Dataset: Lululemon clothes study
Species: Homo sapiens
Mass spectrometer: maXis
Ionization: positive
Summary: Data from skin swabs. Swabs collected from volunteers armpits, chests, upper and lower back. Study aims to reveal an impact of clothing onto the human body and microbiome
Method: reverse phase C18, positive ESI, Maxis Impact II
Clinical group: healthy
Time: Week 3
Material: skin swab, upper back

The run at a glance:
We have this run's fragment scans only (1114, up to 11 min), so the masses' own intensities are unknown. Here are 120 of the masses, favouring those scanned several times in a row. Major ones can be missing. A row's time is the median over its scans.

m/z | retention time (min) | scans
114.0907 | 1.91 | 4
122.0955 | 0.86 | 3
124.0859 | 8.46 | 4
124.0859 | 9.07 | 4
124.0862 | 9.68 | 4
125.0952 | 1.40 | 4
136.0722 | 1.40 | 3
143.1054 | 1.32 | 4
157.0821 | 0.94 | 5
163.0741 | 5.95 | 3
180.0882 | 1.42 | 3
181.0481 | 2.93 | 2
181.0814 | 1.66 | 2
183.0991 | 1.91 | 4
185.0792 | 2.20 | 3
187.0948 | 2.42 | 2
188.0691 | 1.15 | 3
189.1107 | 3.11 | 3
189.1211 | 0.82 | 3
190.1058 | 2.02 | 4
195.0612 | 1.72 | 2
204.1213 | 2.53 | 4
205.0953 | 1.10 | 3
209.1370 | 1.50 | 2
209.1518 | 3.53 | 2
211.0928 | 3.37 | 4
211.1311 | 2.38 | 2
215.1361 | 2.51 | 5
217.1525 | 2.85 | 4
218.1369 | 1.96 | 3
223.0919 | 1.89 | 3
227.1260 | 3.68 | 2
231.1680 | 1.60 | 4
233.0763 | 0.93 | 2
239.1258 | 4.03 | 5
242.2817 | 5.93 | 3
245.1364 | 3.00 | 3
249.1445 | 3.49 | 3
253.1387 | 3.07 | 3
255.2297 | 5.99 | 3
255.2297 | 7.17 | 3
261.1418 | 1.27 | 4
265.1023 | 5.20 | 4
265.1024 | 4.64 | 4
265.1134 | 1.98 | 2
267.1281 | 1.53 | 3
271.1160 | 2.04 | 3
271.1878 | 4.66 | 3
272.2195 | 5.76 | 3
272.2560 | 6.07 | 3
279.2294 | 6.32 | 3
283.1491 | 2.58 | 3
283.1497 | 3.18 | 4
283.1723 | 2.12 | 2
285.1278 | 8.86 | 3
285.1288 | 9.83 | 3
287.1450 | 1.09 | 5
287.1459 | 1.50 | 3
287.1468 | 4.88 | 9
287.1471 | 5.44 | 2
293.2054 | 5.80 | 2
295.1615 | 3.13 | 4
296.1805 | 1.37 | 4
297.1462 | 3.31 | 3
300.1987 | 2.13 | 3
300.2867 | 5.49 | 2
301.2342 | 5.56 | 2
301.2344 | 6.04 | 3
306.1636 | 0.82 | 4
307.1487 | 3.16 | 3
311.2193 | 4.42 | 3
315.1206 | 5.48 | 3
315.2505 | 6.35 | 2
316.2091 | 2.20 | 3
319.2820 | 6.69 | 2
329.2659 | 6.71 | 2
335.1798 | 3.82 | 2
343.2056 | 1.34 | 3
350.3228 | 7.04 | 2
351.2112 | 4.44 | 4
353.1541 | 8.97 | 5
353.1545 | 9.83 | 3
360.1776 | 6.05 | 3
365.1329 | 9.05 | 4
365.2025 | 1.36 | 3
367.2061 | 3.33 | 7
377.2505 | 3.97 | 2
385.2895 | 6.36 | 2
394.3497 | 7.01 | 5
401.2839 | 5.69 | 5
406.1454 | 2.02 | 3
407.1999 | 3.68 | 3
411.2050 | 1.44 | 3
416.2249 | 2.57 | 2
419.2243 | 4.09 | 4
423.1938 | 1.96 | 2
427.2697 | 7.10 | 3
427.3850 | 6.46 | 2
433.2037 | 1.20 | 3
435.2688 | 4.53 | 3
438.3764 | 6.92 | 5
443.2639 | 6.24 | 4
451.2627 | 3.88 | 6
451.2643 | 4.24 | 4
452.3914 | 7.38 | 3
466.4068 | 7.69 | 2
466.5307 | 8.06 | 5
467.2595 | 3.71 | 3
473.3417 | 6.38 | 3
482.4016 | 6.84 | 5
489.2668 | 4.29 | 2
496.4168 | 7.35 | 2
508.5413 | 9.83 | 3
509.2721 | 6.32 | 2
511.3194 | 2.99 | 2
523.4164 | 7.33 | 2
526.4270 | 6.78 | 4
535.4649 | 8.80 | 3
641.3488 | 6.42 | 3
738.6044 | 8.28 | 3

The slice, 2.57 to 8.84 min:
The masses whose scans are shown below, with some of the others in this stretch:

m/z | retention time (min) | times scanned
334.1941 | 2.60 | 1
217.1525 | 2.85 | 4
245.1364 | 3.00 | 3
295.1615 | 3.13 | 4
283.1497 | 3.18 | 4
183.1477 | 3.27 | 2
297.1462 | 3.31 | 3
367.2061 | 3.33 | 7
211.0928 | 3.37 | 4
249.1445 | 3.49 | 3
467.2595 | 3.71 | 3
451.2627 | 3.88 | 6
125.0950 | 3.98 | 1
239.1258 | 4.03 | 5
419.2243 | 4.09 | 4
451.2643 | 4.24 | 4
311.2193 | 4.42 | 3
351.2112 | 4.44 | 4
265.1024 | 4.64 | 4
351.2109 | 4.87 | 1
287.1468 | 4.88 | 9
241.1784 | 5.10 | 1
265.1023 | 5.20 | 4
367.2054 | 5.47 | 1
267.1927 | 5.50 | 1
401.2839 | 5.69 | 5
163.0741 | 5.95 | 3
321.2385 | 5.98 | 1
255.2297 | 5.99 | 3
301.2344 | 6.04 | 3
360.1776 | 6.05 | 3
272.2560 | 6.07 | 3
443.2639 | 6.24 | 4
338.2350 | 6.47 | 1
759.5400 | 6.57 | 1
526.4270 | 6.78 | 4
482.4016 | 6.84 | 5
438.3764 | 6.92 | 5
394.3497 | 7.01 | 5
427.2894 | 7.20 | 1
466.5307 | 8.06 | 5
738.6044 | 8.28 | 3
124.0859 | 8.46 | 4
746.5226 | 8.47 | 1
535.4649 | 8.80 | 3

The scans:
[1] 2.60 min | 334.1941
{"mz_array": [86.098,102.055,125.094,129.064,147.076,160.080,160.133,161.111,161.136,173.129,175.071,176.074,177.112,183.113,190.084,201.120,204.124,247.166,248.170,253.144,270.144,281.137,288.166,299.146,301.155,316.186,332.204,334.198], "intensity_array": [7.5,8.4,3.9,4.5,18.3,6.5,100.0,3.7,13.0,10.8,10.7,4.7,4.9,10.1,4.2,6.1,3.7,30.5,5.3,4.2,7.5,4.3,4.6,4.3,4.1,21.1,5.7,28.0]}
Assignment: C14H28N3O6+; most likely C14H27N3O6 as [M+H]+. No structure assigned. Likely class: Polypeptides.
Structure candidates for C14H27N3O6 [M+H]+, most likely first: CCOC(=O)C(CC(C)C)NC(=O)C(CO)NC(=O)C(N)CO (in silico) (12%); something else (88%)
Peak formulas, by exact mass: 334.198 precursor; 316.186 C14H26N3O5+ (loss of H2O); 270.144 C12H20N3O4+; 247.166 C11H23N2O4+ (loss of C3H5NO2); 183.113 C9H15N2O2+ (loss of C5H13NO4); 177.112 C8H17O4+ (loss of C6H11N3O2); 175.071 C6H11N2O4+ (loss of C8H17NO2); 173.129 C8H17N2O2+ (loss of C6H11NO4); 160.133 C8H18NO2+ (loss of C6H10N2O4); 147.076 C5H11N2O3+ (loss of C9H17NO3); 129.064 C5H9N2O2+; 102.055 C4H8NO2+; 86.098 C5H12N+

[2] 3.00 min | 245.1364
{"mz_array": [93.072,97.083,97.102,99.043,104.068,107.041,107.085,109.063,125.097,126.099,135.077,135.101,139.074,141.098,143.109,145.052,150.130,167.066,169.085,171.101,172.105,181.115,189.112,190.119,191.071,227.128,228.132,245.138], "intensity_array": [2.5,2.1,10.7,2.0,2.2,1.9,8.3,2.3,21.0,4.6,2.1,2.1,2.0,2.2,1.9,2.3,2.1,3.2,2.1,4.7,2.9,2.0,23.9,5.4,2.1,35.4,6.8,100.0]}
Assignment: The ion is C12H21O5+.
Peak formulas, by exact mass: 245.138 precursor; 227.128 C12H19O4+ (loss of H2O); 189.112 C9H17O4+ (loss of C3H4O); 171.101 C9H15O3+ (loss of C3H6O2); 169.085 C9H13O3+ (loss of C3H8O2); 139.074 C8H11O2+ (loss of C4H10O3); 135.101 C6H15O3+ (loss of C6H6O2); 125.097 C8H13O+ (loss of C4H8O4); 109.063 C7H9O+ (loss of C5H12O4); 107.085 C8H11+ (loss of C4H10O5); 99.043 C5H7O2+ (loss of C7H14O3); 97.102 C7H13+ (loss of C5H8O5); 93.072 C7H9+ (loss of C5H12O5)

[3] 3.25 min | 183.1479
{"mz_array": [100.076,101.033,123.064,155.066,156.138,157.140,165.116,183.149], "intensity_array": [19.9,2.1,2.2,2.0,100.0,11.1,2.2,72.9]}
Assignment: C10H19N2O+; most likely C10H18N2O as [M+H]+. No structure assigned.
Peak formulas, by exact mass: 183.149 precursor; 156.138 C9H18NO+ (loss of HCN); 100.076 C5H10NO+ (loss of C5H9N)

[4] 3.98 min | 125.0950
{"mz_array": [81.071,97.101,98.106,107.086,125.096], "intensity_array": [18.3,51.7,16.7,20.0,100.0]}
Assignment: The ion is C8H13O+. May be an in-source fragment.
Peak formulas, by exact mass: 125.096 precursor; 107.086 C8H11+ (loss of H2O); 97.101 C7H13+ (loss of CO); 81.071 C6H9+ (loss of C2H4O)

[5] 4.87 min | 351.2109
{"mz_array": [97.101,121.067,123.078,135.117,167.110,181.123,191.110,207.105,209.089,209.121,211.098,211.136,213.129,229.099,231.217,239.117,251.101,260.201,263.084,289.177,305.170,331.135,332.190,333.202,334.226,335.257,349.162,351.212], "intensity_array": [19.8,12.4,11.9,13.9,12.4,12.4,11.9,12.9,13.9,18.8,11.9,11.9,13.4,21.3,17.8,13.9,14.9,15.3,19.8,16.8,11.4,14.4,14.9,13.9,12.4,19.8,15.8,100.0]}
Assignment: Mass differences fit H2O to 333.202, C2H6O to 305.170. Low-mass fragments fit 97.101 C7H13+.

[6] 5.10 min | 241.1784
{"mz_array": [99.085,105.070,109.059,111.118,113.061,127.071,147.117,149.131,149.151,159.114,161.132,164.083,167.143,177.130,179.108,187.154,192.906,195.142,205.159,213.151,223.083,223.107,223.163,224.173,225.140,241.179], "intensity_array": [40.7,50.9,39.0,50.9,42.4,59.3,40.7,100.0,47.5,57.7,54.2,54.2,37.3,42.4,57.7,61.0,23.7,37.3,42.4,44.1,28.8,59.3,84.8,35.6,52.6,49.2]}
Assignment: Best ion formula, uncertain: C14H25O3+.

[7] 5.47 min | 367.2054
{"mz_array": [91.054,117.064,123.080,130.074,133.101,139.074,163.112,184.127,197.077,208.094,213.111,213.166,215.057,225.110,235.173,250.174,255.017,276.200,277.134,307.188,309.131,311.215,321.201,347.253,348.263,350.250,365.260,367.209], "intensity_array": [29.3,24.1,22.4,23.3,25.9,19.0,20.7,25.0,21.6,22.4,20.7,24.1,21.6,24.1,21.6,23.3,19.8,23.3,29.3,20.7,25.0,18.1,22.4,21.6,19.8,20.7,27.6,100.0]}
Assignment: Mass differences fit CH2O2 to 321.201, C2H4O2 to 307.188. Low-mass fragments fit 117.064 C4H9N2O2+.

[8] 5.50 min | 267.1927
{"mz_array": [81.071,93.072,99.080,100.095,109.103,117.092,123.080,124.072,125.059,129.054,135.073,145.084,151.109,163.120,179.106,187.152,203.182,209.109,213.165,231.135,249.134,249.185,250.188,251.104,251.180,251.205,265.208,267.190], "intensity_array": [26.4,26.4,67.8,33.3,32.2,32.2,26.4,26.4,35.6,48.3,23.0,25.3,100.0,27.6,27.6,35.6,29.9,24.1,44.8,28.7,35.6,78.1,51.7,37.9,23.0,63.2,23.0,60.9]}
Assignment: Best ion formula, uncertain: C16H27O3+. The call may need more than this one scan.

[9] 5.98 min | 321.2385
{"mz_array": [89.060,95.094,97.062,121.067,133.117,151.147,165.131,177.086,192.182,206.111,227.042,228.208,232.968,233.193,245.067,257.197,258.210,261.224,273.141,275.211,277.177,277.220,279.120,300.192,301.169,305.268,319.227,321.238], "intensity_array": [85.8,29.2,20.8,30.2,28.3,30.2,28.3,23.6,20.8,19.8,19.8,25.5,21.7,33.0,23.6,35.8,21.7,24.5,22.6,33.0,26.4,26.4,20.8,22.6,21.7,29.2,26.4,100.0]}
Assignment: Best ion formula, uncertain: C18H34NaO3+. This ion alone may not settle the call. Some main peaks are unassigned, so the spectrum may be mixed.

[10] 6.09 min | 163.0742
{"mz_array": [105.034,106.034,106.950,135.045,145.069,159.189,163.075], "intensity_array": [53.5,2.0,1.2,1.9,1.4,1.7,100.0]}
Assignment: The ion is C10H11O2+.
Structure candidates, most likely first: Allyl benzoate, C=CCOC(=O)c1ccccc1 as [M+H]+ (37%); Benzoylacetone, CC(=O)CC(=O)c1ccccc1 as [M+H]+ (11%); 3-hydroxypropyl benzoate, O=C(OCCCO)c1ccccc1 as [M+H-H2O]+ (6%); something else (46%)
Peak formulas, by exact mass: 163.075 precursor; 105.034 C7H5O+ (loss of C3H6O)

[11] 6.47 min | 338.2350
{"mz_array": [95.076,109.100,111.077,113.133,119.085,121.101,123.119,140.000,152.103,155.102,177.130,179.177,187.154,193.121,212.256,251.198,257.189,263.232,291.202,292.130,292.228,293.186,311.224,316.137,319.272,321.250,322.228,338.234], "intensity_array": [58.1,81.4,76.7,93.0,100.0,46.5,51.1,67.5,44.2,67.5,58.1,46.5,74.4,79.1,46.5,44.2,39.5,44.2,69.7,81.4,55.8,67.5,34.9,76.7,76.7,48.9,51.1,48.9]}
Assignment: Mass differences fit HCN to 311.224, CH2O2 to 292.228. Low-mass fragments fit 113.133 C8H17+.

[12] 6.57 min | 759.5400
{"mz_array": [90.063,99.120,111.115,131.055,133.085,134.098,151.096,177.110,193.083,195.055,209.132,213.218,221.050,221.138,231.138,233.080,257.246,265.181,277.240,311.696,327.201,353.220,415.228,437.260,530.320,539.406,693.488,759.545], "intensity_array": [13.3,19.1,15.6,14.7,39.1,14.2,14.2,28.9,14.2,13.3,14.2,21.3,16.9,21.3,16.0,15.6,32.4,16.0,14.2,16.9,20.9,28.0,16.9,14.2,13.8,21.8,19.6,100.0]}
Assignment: Best ion formula, uncertain: C38H79O14+. This ion alone may not settle the call.
Peak formulas, by exact mass: 759.545 precursor; 353.220 C16H33O8+; 327.201 C14H31O8+; 277.240 C15H33O4+; 265.181 C16H25O3+; 257.246 C16H33O2+; 233.080 C13H13O4+; 231.138 C15H19O2+; 221.138 C10H21O5+; 209.132 C16H17+; 177.110 C8H17O4+; 151.096 C6H15O4+; 133.085 C6H13O3+; 111.115 C8H15+

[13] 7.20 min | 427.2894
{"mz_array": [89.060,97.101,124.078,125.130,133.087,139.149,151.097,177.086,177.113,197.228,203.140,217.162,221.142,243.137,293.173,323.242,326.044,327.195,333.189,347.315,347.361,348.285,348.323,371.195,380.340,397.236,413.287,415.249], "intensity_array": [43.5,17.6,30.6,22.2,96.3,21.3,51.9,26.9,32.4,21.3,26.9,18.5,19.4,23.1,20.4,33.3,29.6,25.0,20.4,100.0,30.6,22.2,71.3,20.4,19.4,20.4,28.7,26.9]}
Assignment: Low-mass fragments fit 139.149 C10H19+, 97.101 C7H13+, 89.060 C4H9O2+.

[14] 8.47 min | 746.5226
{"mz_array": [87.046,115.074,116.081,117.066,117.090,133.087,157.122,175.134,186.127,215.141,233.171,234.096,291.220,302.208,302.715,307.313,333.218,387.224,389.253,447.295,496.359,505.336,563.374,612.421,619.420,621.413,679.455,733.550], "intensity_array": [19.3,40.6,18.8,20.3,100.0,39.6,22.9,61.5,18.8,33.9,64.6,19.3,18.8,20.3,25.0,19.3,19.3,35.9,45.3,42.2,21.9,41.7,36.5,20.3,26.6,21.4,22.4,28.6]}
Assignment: Low-mass fragments fit 87.046 C4H7O2+.

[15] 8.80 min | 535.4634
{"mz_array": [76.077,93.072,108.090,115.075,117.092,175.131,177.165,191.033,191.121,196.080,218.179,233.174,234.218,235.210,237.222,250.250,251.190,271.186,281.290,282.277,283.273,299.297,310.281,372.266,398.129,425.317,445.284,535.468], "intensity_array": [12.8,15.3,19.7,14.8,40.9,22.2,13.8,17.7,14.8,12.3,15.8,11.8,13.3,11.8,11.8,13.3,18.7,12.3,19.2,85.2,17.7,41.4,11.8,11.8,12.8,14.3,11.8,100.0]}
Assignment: Low-mass fragments fit 93.072 C7H9+, 76.077 C3H10NO+.

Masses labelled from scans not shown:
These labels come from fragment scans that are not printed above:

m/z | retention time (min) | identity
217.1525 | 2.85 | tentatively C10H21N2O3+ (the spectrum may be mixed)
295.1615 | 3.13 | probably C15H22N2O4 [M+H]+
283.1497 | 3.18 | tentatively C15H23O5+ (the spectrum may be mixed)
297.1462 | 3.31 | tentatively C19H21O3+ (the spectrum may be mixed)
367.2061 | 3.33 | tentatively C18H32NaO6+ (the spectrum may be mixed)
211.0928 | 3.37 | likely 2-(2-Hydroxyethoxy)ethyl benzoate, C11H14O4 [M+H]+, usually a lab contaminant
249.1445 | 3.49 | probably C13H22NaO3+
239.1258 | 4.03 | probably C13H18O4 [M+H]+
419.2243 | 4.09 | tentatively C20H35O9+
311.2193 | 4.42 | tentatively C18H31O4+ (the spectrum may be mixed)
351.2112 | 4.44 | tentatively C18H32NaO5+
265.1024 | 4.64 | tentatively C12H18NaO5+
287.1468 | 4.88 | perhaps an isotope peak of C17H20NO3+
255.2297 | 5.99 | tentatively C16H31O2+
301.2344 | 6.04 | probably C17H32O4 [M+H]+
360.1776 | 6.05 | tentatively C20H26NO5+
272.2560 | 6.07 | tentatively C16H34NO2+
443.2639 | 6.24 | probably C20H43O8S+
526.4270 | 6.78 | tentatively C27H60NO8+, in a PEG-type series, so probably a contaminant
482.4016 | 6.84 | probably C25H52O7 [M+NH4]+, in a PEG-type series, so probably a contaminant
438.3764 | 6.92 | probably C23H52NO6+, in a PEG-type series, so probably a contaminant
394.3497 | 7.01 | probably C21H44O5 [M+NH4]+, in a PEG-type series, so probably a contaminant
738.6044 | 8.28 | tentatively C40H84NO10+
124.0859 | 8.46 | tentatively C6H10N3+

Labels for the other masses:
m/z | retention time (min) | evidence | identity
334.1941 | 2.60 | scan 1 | probably C14H27N3O6 [M+H]+
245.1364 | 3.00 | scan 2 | C12H21O5+
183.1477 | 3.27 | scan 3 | probably C10H18N2O [M+H]+
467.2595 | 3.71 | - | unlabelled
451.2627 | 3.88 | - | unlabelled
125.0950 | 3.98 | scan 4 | probably C8H13O+
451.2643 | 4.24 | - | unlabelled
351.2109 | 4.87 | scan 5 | unlabelled
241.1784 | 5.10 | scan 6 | tentatively C14H25O3+
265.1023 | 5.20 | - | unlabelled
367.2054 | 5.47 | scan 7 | unlabelled
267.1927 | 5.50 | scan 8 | tentatively C16H27O3+
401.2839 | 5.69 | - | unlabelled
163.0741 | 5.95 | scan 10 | C10H11O2+
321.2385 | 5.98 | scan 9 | tentatively C18H34NaO3+ (the spectrum may be mixed)
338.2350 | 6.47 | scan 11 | unlabelled
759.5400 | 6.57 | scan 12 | tentatively C38H79O14+
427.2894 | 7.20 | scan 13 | unlabelled
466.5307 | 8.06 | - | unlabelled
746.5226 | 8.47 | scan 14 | unlabelled
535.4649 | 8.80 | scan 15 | unlabelled